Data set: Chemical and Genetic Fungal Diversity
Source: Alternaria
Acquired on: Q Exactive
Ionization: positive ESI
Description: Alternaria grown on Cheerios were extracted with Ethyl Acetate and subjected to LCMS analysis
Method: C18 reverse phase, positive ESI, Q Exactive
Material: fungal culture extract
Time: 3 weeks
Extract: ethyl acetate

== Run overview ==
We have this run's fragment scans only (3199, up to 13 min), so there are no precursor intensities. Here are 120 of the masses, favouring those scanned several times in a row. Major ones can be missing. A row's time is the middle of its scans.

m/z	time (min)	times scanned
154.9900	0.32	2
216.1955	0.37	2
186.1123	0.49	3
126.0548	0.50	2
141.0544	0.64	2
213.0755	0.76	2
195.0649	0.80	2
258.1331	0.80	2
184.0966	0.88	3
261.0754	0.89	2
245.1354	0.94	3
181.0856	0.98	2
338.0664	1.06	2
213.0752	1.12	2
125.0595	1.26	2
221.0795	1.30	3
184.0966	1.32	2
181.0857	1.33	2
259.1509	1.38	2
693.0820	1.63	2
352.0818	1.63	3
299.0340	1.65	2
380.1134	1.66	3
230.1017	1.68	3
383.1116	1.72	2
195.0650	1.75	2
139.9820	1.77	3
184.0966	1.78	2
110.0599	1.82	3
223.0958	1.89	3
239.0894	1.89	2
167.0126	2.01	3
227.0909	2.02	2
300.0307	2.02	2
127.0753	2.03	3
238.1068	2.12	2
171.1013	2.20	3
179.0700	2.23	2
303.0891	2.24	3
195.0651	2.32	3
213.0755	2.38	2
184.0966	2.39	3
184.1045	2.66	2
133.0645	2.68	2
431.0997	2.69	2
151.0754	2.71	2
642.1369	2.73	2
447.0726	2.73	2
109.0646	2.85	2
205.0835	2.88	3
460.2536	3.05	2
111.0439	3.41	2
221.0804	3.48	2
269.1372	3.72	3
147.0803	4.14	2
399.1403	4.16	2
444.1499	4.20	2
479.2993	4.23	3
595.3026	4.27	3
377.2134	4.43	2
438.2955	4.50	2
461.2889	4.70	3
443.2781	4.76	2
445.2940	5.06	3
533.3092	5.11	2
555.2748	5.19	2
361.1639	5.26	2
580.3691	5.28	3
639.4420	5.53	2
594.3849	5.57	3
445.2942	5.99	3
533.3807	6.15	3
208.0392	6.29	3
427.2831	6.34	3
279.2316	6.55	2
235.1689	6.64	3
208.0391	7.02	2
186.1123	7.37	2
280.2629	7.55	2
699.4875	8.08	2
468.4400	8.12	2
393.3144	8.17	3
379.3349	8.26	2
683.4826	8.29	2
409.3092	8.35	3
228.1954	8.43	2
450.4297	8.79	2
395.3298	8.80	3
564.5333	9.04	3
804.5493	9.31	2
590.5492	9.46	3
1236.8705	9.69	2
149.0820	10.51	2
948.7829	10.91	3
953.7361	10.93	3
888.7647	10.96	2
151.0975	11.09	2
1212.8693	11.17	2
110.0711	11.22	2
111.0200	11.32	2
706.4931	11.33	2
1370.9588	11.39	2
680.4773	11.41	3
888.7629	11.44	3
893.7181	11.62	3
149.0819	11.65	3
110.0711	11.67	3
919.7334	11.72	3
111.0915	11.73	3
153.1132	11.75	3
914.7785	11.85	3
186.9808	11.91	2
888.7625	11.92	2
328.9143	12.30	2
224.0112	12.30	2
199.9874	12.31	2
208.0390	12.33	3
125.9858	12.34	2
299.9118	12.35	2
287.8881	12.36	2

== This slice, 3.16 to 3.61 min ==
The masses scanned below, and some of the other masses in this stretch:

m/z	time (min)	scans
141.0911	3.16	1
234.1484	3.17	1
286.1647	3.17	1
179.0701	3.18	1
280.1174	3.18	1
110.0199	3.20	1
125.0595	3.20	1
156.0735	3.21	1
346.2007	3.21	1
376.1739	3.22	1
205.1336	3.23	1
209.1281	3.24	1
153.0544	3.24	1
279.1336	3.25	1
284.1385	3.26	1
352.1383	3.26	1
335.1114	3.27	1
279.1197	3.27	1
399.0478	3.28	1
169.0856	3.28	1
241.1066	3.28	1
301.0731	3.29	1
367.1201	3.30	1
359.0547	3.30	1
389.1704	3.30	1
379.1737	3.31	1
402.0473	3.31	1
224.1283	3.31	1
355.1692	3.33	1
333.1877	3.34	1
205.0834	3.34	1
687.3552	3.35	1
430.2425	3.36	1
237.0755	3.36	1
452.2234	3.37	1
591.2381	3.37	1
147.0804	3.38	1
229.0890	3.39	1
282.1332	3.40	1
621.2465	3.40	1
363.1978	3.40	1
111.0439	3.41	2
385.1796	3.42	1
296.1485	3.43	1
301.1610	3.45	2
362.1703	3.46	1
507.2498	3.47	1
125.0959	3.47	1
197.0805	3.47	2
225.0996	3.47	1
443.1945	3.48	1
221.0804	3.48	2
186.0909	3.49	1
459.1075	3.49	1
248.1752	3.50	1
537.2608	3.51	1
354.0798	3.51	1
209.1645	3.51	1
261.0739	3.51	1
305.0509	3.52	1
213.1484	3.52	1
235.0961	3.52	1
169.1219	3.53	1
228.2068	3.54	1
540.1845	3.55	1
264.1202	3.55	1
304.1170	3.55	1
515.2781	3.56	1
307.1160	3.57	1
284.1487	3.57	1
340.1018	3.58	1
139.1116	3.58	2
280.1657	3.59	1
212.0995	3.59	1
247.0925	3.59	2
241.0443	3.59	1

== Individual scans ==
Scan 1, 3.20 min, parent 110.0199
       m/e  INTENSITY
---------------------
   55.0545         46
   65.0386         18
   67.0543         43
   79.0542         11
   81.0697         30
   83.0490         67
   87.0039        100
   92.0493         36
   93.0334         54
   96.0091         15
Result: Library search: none. No confident formula. Fragments with one fitting formula: 65.0386 C5H5+.

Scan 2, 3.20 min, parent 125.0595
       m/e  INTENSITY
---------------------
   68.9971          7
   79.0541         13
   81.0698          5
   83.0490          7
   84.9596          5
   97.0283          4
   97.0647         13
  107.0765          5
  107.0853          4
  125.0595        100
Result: Likely formula C7H8O2 ([M+H]+, ion C7H9O2+). Estimated probability 0.77.
Annotated peaks: 68.9971 = C3HO2+ (loss of C4H8) | 79.0541 = C6H7+ (loss of CH2O2) | 81.0698 = C6H9+ (loss of CO2) | 83.0490 = C5H7O+ (loss of C2H2O) | 97.0283 = C5H5O2+ (loss of C2H4) | 97.0647 = C6H9O+ (loss of CO) | 125.0595 = precursor

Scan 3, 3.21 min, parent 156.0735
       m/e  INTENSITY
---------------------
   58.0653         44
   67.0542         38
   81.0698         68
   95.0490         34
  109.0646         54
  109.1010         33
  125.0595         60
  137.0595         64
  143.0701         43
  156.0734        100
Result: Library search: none. No confident formula. Fragments with one fitting formula: 58.0653 C3H8N+.

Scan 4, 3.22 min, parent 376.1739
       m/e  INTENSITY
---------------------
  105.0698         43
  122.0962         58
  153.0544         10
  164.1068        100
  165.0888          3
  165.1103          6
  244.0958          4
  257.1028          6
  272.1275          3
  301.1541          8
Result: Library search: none. No confident formula. Fragments with one fitting formula: 164.1068 C10H14NO+, 153.0544 C8H9O3+, 122.0962 C8H12N+, 105.0698 C8H9+.

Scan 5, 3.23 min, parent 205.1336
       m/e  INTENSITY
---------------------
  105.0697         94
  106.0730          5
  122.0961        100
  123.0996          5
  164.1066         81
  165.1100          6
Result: Ion formula C12H17N2O+; adduct and structure open. Estimated probability 1.00.
Annotated peaks: 105.0697 = C8H9+ | 122.0961 = C8H12N+ (loss of C4H5NO) | 164.1066 = C10H14NO+ (loss of C2H3N)

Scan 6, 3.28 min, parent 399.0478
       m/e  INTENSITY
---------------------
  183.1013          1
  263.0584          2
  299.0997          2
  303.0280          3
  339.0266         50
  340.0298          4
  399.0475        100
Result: Likely formula C15H18Cl2N2O5 ([M+Na]+, ion C15H18Cl2N2NaO5+). This ion alone may not settle the call. Estimated probability 0.71.
Annotated peaks: 299.0997 = C14H16N2NaO4+ (loss of CH2Cl2O) | 303.0280 = C10H14Cl2N2NaO3+ (loss of C5H4O2) | 339.0266 = C13H14Cl2N2NaO3+ (loss of C2H4O2) | 399.0475 = precursor

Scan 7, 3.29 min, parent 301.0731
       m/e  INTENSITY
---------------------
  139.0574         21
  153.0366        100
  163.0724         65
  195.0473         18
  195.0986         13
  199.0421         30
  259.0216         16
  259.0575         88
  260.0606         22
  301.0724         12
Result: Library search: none. No confident formula.

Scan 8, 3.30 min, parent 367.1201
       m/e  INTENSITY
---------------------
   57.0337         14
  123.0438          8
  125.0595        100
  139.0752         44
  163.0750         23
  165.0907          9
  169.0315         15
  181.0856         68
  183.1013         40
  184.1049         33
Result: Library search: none. Candidate ion formulas, none certain: C18H23O6S+ 0.34. Fragments with one fitting formula: 125.0595 C7H9O2+, 123.0438 C7H7O2+, 57.0337 C3H5O+.

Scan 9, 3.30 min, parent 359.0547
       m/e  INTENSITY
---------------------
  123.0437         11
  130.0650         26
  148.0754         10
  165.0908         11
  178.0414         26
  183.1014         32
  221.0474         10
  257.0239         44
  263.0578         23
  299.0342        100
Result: Likely formula C15H16Cl2N2O4 ([M+H]+, ion C15H17Cl2N2O4+). Estimated probability 0.91.
Annotated peaks: 123.0437 = C7H7O2+ | 130.0650 = C9H8N+ | 148.0754 = C9H10NO+ | 165.0908 = C10H13O2+ | 178.0414 = C10H9ClN+ | 183.1014 = C10H15O3+ | 221.0474 = C11H10ClN2O+ | 257.0239 = C11H11Cl2N2O+ | 263.0578 = C13H12ClN2O2+ (loss of C2H5ClO2) | 299.0342 = C13H13Cl2N2O2+ (loss of C2H4O2)

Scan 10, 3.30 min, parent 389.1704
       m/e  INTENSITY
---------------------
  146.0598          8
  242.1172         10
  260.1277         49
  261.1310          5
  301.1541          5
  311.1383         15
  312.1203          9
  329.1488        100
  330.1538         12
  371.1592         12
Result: Likely formula C20H24N2O6 ([M+H]+, ion C20H25N2O6+). Estimated probability 0.86.
Annotated peaks: 146.0598 = C9H8NO+ | 242.1172 = C15H16NO2+ | 260.1277 = C15H18NO3+ | 301.1541 = C17H21N2O3+ (loss of C3H4O3) | 311.1383 = C18H19N2O3+ (loss of C2H6O3) | 329.1488 = C18H21N2O4+ (loss of C2H4O2) | 371.1592 = C20H23N2O5+ (loss of H2O)

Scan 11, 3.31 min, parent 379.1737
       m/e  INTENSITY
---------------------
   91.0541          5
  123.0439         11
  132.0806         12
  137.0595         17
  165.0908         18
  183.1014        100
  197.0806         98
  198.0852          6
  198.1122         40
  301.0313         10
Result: Likely formula C20H26O7 ([M+H]+, ion C20H27O7+). Estimated probability 0.70.
Chance of each structure for C20H26O7 [M+H]+: CC(=O)CC1CCCC=CC(=O)OC(CC(C)=O)CCC(=O)C=CC(=O)O1 (in silico), p=15% | 4,7,9,9'-Tetrahydroxy-3,3'-dimethoxy-8-O-4'-neolignan, COc1cc(C(O)C(CO)Oc2ccc(CCCO)cc2OC)ccc1O, p=5% | something else, p=80%
Annotated peaks: 91.0541 = C7H7+ | 123.0439 = C7H7O2+ | 137.0595 = C8H9O2+ | 165.0908 = C10H13O2+ | 183.1014 = C10H15O3+ | 197.0806 = C10H13O4+

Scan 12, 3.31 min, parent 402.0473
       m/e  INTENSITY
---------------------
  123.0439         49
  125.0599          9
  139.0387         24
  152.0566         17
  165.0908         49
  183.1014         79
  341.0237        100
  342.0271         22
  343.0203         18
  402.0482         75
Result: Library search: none. No confident formula. Fragments with one fitting formula: 139.0387 C7H7O3+, 125.0599 C7H9O2+, 123.0439 C7H7O2+.

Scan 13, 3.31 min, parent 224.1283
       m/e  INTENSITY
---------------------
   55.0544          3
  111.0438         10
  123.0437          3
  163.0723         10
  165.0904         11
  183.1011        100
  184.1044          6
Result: Best ion formula, uncertain: C12H18NO3+. A better scan would help confirm this. Estimated probability 0.88.
Annotated peaks: 111.0438 = C6H7O2+ | 165.0904 = C10H13O2+ (loss of C2H5NO) | 183.1011 = C10H15O3+ (loss of C2H3N)

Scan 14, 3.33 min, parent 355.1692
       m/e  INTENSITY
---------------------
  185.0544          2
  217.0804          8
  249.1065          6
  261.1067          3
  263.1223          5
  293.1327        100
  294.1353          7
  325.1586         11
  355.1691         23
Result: Best ion formula, uncertain: C12H24N6NaO5+. Estimated probability 0.67.
Chance of each structure for C12H24N6O5 [M+Na]+: COCN(COC)c1nc(NCO)nc(N(COC)COC)n1, p=20% | COCNc1nc(N(CO)COC)nc(N(COC)COC)n1, p=15% | something else, p=65%
Annotated peaks: 249.1065 = C8H14N6NaO2+ | 263.1223 = C9H16N6NaO2+ (loss of C3H8O3) | 293.1327 = C10H18N6NaO3+ (loss of C2H6O2) | 325.1586 = C11H22N6NaO4+ (loss of CH2O) | 355.1691 = precursor

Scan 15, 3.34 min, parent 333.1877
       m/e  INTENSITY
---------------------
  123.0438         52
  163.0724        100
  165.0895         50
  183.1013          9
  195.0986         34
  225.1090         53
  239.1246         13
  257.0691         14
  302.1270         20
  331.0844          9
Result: [M+H]+ of C12H24N6O5; a weak lead is COCNc1nc(N(CO)COC)nc(N(COC)COC)n1 or something close to it. Estimated probability 0.51.
Annotated peaks: 123.0438 = C7H7O2+ | 163.0724 = C6H7N6+ | 165.0895 = C8H11N3O+• | 239.1246 = C9H15N6O2+

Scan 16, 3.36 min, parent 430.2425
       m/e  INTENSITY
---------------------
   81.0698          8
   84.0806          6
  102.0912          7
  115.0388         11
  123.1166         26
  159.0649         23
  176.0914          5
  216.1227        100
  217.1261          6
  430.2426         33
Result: [M+H]+ of C21H35NO8, probably COC(=O)CCC(=O)OCCN1C(C)(C)CC(OC(=O)CCC(=O)OC)CC1(C)C. Estimated probability 0.78. Class: Carboxylic acids and derivatives.
Chance of each structure for C21H35NO8 [M+H]+: COC(=O)CCC(=O)OCCN1C(C)(C)CC(OC(=O)CCC(=O)OC)CC1(C)C, p=78% | something else, p=22%
Annotated peaks: 81.0698 = C6H9+ | 84.0806 = C5H10N+ tetrahydropyridinium (piperidine type) | 102.0912 = C5H12NO+ | 115.0388 = C5H7O3+ from *C(=O)CCC(=O)OC | 123.1166 = C9H15+ | 159.0649 = C7H11O4+ from *CCOC(=O)CCC(=O)OC | 176.0914 = C7H14NO4+ | 216.1227 = C10H18NO4+ | 430.2426 = precursor

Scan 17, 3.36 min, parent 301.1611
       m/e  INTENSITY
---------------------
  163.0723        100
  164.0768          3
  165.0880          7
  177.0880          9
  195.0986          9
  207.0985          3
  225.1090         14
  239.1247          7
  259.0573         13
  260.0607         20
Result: Likely formula C11H20N6O4 ([M+H]+, ion C11H21N6O4+). Estimated probability 0.92.
Chance of each structure: COCNc1nc(N(CO)COC)nc(N(CO)COC)n1 as [M+H-H2O]+, p=18% | COCNc1nc(NC(C)=O)nc(N(COC)COC)n1 as [M+H]+, p=7% | COCN(CO)c1nc(NCO)nc(N(COC)COC)n1 as [M+H-H2O]+, p=6% | COCNc1nc(N(C)COC)nc(N(C=O)COC)n1 as [M+H]+, p=4% | something else, p=65%
Annotated peaks: 163.0723 = C6H7N6+ | 165.0880 = C6H9N6+ | 195.0986 = C7H11N6O+ | 225.1090 = C8H13N6O2+ (loss of C3H8O2) | 239.1247 = C9H15N6O2+ (loss of C2H6O2)

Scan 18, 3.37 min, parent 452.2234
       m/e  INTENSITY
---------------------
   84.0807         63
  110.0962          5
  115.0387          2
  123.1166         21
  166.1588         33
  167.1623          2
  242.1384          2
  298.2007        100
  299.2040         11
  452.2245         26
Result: Comes out with scan 16, and the two masses fit one molecule, C21H35NO8, as [M+H]+ there and [M+Na]+ here. Tentatively COC(=O)CCC(=O)OCCN1C(C)(C)CC(OC(=O)CCC(=O)OC)CC1(C)C (C21H35NO8, [M+Na]+). Estimated probability 0.52.
Chance of each structure for C21H35NO8 [M+Na]+: COC(=O)CCC(=O)OCCN1C(C)(C)CC(OC(=O)CCC(=O)OC)CC1(C)C, p=52% | something else, p=48%
Annotated peaks: 84.0807 = C5H10N+ | 110.0962 = C7H12N+ | 123.1166 = C9H15+ | 166.1588 = C11H20N+ | 298.2007 = C16H28NO4+ | 452.2245 = precursor

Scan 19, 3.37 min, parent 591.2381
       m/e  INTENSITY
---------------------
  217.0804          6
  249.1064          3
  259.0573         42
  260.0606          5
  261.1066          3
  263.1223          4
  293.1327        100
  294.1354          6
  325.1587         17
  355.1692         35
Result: Best ion formula, uncertain: C28H40NaO12+. A better scan would help confirm this. Estimated probability 0.50.
Annotated peaks: 259.0573 = C12H12NaO5+ | 293.1327 = C23H17+ | 325.1587 = C24H21O+ | 355.1692 = C25H23O2+

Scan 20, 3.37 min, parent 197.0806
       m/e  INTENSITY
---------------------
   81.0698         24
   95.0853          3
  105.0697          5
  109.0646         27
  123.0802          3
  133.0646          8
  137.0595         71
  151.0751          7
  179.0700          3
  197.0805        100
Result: Level 3: related to the [M+H]+ ion of Terrein, CCCC1CC(=O)C(=O)C1=O, with +C2H2O (+42.0106 Da). So [M+H]+ of C10H12O4. Suggests an acetyl group added. Treat the relationship as a lead only.
Annotated peaks: 81.0698 = C6H9+ | 109.0646 = C7H9O+ (loss of C3H4O3) | 123.0802 = C8H11O+ (loss of C2H2O3) | 133.0646 = C9H9O+ (loss of CH2O2 + H2O) | 137.0595 = C8H9O2+ (loss of C2H4O2) | 151.0751 = C9H11O2+ (loss of CH2O2) | 179.0700 = C10H11O3+ (loss of H2O) | 197.0805 = precursor

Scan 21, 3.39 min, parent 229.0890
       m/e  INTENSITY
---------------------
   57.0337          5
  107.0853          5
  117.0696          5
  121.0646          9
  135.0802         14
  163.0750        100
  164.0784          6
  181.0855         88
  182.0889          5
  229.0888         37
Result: Likely formula C11H16O3S ([M+H]+, ion C11H17O3S+). Estimated probability 0.86.
Annotated peaks: 57.0337 = C3H5O+ | 107.0853 = C8H11+ | 117.0696 = C9H9+ | 121.0646 = C8H9O+ | 135.0802 = C9H11O+ (loss of C2H6O2S) | 163.0750 = C10H11O2+ | 181.0855 = C10H13O3+ (loss of CH4S) | 229.0888 = precursor

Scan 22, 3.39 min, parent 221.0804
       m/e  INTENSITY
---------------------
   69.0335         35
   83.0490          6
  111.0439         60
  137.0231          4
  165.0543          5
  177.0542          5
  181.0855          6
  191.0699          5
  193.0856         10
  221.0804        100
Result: Ion formula C12H13O4+; adduct and structure open. Estimated probability 0.99.
Annotated peaks: 69.0335 = C4H5O+ | 83.0490 = C5H7O+ | 111.0439 = C6H7O2+ | 137.0231 = C7H5O3+ (loss of C5H8O) | 165.0543 = C9H9O3+ (loss of C3H4O) | 177.0542 = C10H9O3+ (loss of C2H4O) | 191.0699 = C11H11O3+ (loss of CH2O) | 193.0856 = C11H13O3+ (loss of CO) | 221.0804 = precursor

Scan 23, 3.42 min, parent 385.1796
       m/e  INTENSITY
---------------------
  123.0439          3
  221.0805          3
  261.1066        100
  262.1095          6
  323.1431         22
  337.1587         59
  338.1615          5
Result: Best ion formula, uncertain: C13H26N6NaO6+. Estimated probability 0.67.
Chance of each structure for C13H26N6O6 [M+Na]+: COCN(COC)c1nc(N(CO)CO)nc(N(COC)COC)n1, p=32% | COCN(CO)c1nc(N(CO)COC)nc(N(COC)COC)n1, p=12% | something else, p=56%
Annotated peaks: 261.1066 = C8H15N5O5+• | 323.1431 = C11H20N6NaO4+ (loss of C2H6O2) | 337.1587 = C12H22N6NaO4+ (loss of CH4O2)

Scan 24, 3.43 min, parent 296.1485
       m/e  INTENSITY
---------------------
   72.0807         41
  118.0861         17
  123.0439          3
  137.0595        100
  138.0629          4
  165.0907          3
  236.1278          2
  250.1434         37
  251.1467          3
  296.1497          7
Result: Likely formula C15H21NO5 ([M+H]+, ion C15H22NO5+). Estimated probability 0.97. Class: Carboxylic acids and derivatives.
Chance of each structure for C15H21NO5 [M+H]+: COc1cc(CCC(=O)NC(C(=O)O)C(C)C)ccc1O (in silico), p=11% | something else, p=89%
Annotated peaks: 72.0807 = C4H10N+ | 118.0861 = C5H12NO2+ | 137.0595 = C8H9O2+ | 250.1434 = C14H20NO3+ (loss of CH2O2) | 296.1497 = precursor

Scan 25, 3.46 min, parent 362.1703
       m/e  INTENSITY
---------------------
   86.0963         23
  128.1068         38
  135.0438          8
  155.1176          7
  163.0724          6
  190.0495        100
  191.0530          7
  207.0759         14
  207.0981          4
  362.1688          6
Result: Best ion formula, uncertain: C18H24N3O5+. Estimated probability 0.51.
Annotated peaks: 86.0963 = C5H12N+ | 128.1068 = C7H14NO+ | 135.0438 = C8H7O2+ | 155.1176 = C8H15N2O+ | 190.0495 = C10H8NO3+ | 207.0759 = C10H11N2O3+ | 207.0981 = C7H15N2O5+ | 362.1688 = precursor

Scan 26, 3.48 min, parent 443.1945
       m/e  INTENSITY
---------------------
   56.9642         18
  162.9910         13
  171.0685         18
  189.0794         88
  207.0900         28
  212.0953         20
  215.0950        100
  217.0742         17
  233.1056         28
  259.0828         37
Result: Reads as calcium adduct ion (CaC18H33N3O7+). Estimated probability 0.52.

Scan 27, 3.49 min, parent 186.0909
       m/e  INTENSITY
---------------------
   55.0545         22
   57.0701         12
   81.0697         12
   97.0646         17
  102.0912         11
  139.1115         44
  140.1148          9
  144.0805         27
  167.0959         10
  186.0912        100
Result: Ion formula C12H12NO+; adduct and structure open. A better scan would help confirm this.

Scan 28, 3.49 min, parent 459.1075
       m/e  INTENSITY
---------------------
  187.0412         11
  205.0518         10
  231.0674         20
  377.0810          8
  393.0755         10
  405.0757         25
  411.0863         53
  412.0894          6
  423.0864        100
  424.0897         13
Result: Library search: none. No confident formula. Mass differences fit 2 H2O to 423.0864, 3 H2O to 405.0757.

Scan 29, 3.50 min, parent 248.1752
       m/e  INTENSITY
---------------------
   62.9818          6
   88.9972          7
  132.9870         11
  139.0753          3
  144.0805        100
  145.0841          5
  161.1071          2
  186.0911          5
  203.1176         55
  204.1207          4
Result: [M+NH4]+ of C14H18N2O; a weak lead is tryptamine-C4:0, CCCC(=O)NCCc1c[nH]c2ccccc12 or something close to it. Estimated probability 0.50. Class: Indoles and derivatives. A better scan would help confirm this.
Annotated peaks: 144.0805 = C10H10N+ | 203.1176 = C12H15N2O+ (loss of C2H7N)

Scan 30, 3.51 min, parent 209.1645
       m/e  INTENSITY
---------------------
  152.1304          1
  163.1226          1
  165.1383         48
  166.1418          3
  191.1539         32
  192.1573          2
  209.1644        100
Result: Likely formula C12H20N2O ([M+H]+, ion C12H21N2O+). Estimated probability 0.92.
Annotated peaks: 165.1383 = C10H17N2+ (loss of C2H4O) | 191.1539 = C12H19N2+ (loss of H2O) | 209.1644 = precursor

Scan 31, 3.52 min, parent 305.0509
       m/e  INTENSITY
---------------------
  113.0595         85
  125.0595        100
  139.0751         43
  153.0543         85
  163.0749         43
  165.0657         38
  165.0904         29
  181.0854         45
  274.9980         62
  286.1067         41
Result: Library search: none. Candidate ion formulas, none certain: C12H17O5S2+ 0.30. Fragments with one fitting formula: 113.0595 C6H9O2+.

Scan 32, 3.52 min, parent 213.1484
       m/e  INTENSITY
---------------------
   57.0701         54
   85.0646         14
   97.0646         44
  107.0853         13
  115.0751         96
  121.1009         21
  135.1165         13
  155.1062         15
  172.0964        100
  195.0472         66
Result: Best ion formula, uncertain: C12H21O3+. Estimated probability 0.77.
Annotated peaks: 57.0701 = C4H9+ | 85.0646 = C5H9O+ | 97.0646 = C6H9O+ | 107.0853 = C8H11+ | 115.0751 = C6H11O2+ (loss of C6H10O) | 121.1009 = C9H13+ (loss of C3H8O3) | 135.1165 = C10H15+ (loss of C2H6O3) | 155.1062 = C9H15O2+ (loss of C3H6O)

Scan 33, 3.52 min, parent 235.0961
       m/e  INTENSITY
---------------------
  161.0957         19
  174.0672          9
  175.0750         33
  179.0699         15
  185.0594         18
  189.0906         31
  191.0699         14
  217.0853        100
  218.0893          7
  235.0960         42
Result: Likely formula C13H14O4 ([M+H]+, ion C13H15O4+). Estimated probability 0.83.
Annotated peaks: 161.0957 = C11H13O+ (loss of C2H2O3) | 175.0750 = C11H11O2+ (loss of C2H4O2) | 179.0699 = C10H11O3+ (loss of C3H4O) | 185.0594 = C12H9O2+ | 189.0906 = C12H13O2+ (loss of CH2O2) | 191.0699 = C11H11O3+ (loss of C2H4O) | 217.0853 = C13H13O3+ (loss of H2O) | 235.0960 = precursor

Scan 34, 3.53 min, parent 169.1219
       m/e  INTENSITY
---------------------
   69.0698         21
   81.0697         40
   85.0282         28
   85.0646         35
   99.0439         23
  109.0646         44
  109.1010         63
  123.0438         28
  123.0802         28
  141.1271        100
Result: Ion formula C10H17O2+; adduct and structure open. Estimated probability 1.00.
Annotated peaks: 69.0698 = C5H9+ | 81.0697 = C6H9+ (loss of C4H8O2) | 85.0282 = C4H5O2+ (loss of C6H12) | 85.0646 = C5H9O+ (loss of C5H8O) | 99.0439 = C5H7O2+ (loss of C5H10) | 109.0646 = C7H9O+ (loss of C3H8O) | 109.1010 = C8H13+ (loss of C2H4O2) | 123.0802 = C8H11O+ (loss of C2H6O) | 141.1271 = C9H17O+ (loss of CO)

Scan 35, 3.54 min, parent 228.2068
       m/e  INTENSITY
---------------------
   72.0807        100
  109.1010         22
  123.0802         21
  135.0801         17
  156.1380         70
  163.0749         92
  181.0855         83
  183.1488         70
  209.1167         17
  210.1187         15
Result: Ion formula C12H26N3O+; adduct and structure open. A better scan would help confirm this. Estimated probability 0.94.
Annotated peaks: 72.0807 = C4H10N+ | 109.1010 = C8H13+ | 123.0802 = C8H11O+ | 156.1380 = C9H18NO+ (loss of C3H8N2) | 183.1488 = C10H19N2O+ (loss of C2H7N)

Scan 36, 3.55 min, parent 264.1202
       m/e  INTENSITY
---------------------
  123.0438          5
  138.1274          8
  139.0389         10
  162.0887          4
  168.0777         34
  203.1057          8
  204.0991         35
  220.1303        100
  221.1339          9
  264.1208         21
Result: Likely formula C12H19NO4 ([M+Na]+, ion C12H19NNaO4+). A better scan would help confirm this. Estimated probability 0.84.
Annotated peaks: 123.0438 = C7H7O2+ | 138.1274 = C9H16N+ | 139.0389 = C7H7O3+ | 162.0887 = C8H13NNaO+ | 204.0991 = C10H15NNaO2+ (loss of C2H4O2) | 220.1303 = C11H19NNaO2+ (loss of CO2) | 264.1208 = precursor

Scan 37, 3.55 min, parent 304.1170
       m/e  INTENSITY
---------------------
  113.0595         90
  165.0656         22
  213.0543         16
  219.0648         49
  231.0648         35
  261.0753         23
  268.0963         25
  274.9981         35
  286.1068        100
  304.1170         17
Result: Likely formula C16H17NO5 ([M+H]+, ion C16H18NO5+). Estimated probability 0.84.
Annotated peaks: 113.0595 = C6H9O2+ | 213.0543 = C13H9O3+ (loss of C3H9NO2) | 219.0648 = C12H11O4+ (loss of C4H7NO) | 231.0648 = C13H11O4+ (loss of C3H7NO) | 261.0753 = C14H13O5+ (loss of C2H5N) | 268.0963 = C16H14NO3+ (loss of 2 H2O) | 286.1068 = C16H16NO4+ (loss of H2O) | 304.1170 = precursor

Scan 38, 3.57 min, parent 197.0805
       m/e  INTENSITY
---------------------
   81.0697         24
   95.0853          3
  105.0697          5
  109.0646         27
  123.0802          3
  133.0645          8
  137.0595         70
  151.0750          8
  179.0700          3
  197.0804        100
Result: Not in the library, but it fragments like Terrein (CCCC1CC(=O)C(=O)C1=O) offset by +42.0106 = +C2H2O. That gives C10H12O4 ([M+H]+). Probably an acetyl group added; the site is not known. The link is tentative.
Annotated peaks: 81.0697 = C6H9+ | 109.0646 = C7H9O+ (loss of C3H4O3) | 123.0802 = C8H11O+ (loss of C2H2O3) | 133.0645 = C9H9O+ (loss of CH2O2 + H2O) | 137.0595 = C8H9O2+ (loss of C2H4O2) | 151.0750 = C9H11O2+ (loss of CH2O2) | 179.0700 = C10H11O3+ (loss of H2O) | 197.0804 = precursor

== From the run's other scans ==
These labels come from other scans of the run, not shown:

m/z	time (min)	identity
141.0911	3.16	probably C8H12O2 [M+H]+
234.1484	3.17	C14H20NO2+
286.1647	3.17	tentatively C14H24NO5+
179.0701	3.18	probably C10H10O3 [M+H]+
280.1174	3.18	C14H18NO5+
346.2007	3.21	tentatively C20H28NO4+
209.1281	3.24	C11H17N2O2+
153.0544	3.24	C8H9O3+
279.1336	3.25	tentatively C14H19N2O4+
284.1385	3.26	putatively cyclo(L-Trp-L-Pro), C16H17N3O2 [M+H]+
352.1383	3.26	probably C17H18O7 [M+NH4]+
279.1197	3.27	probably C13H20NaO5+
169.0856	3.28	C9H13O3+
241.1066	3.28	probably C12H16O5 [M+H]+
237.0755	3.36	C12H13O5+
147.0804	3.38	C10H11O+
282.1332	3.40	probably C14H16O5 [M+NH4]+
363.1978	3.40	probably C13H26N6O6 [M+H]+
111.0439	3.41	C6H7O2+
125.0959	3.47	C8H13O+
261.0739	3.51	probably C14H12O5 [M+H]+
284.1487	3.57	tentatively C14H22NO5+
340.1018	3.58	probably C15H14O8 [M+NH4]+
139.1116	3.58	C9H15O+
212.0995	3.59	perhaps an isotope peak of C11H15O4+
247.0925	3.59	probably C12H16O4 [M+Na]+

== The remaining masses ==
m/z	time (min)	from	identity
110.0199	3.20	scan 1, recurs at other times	unknown (perhaps background, or a peak's tail)
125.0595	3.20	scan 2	probably C7H8O2 [M+H]+
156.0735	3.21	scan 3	unknown
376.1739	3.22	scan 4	unknown
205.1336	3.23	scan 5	C12H17N2O+
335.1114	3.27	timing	probably [M+H]+ of the molecule that gives 352.1383 (C17H18O7)
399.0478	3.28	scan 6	probably C15H18Cl2N2O5 [M+Na]+
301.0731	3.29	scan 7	unknown
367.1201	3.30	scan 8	unknown
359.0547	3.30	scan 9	probably C15H16Cl2N2O4 [M+H]+
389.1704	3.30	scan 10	probably C20H24N2O6 [M+H]+
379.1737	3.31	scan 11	probably C20H26O7 [M+H]+
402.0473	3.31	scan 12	unknown
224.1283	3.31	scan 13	tentatively C12H18NO3+
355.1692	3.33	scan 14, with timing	probably [M+Na]+ of the molecule that gives 333.1877 (tentatively COCNc1nc(N(CO)COC)nc(N(COC)COC)n1 or an isomer), usually a lab contaminant
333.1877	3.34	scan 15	tentatively COCNc1nc(N(CO)COC)nc(N(COC)COC)n1 or an isomer, C12H24N6O5 [M+H]+, usually a lab contaminant
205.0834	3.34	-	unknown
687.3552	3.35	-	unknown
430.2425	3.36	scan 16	likely COC(=O)CCC(=O)OCCN1C(C)(C)CC(OC(=O)CCC(=O)OC)CC1(C)C, C21H35NO8 [M+H]+, usually a lab contaminant
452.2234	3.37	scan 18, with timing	probably [M+Na]+ of the molecule that gives 430.2425 (C21H35NO8), usually a lab contaminant
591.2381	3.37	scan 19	tentatively C28H40NaO12+
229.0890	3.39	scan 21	probably C11H16O3S [M+H]+
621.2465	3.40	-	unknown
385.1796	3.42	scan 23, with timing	probably [M+Na]+ of the molecule that gives 363.1978 (C13H26N6O6)
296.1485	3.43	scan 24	probably C15H21NO5 [M+H]+
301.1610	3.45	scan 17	probably C11H20N6O4 [M+H]+
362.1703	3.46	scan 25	tentatively C18H24N3O5+
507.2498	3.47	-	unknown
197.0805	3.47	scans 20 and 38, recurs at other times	probably C10H12O4 [M+H]+ (perhaps background, or a peak's tail)
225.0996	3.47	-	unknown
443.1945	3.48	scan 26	probably a calcium adduct ion
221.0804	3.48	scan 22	C12H13O4+
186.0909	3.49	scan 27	probably C12H12NO+
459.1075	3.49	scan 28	unknown
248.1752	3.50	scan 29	tentatively tryptamine-C4:0 or an isomer, C14H18N2O [M+NH4]+
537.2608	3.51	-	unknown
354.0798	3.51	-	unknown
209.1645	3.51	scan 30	probably C12H20N2O [M+H]+
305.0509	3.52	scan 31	unknown
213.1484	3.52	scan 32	tentatively C12H21O3+
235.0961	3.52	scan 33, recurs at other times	probably C13H14O4 [M+H]+ (perhaps background, or a peak's tail)
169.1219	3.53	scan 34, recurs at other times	C10H17O2+ (perhaps background, or a peak's tail)
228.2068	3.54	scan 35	probably C12H26N3O+
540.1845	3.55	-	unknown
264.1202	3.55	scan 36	probably C12H19NO4 [M+Na]+
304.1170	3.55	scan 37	probably C16H17NO5 [M+H]+
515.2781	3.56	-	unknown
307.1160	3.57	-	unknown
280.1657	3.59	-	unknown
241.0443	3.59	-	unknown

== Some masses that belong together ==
- At 3.26 min, 2 masses probably come from one molecule, C17H18O7: 352.1383 [M+NH4]+ and 335.1114 [M+H]+.
- At 3.34 min, 2 masses probably come from one molecule, tentatively COCNc1nc(N(CO)COC)nc(N(COC)COC)n1 or an isomer (C12H24N6O5), usually a lab contaminant: 333.1877 [M+H]+ and 355.1692 [M+Na]+.
- At 3.36 min, 2 masses probably come from one molecule, likely COC(=O)CCC(=O)OCCN1C(C)(C)CC(OC(=O)CCC(=O)OC)CC1(C)C (C21H35NO8), usually a lab contaminant: 430.2425 [M+H]+ and 452.2234 [M+Na]+.
- At 3.40 min, 2 masses probably come from one molecule, C13H26N6O6: 363.1978 [M+H]+ and 385.1796 [M+Na]+.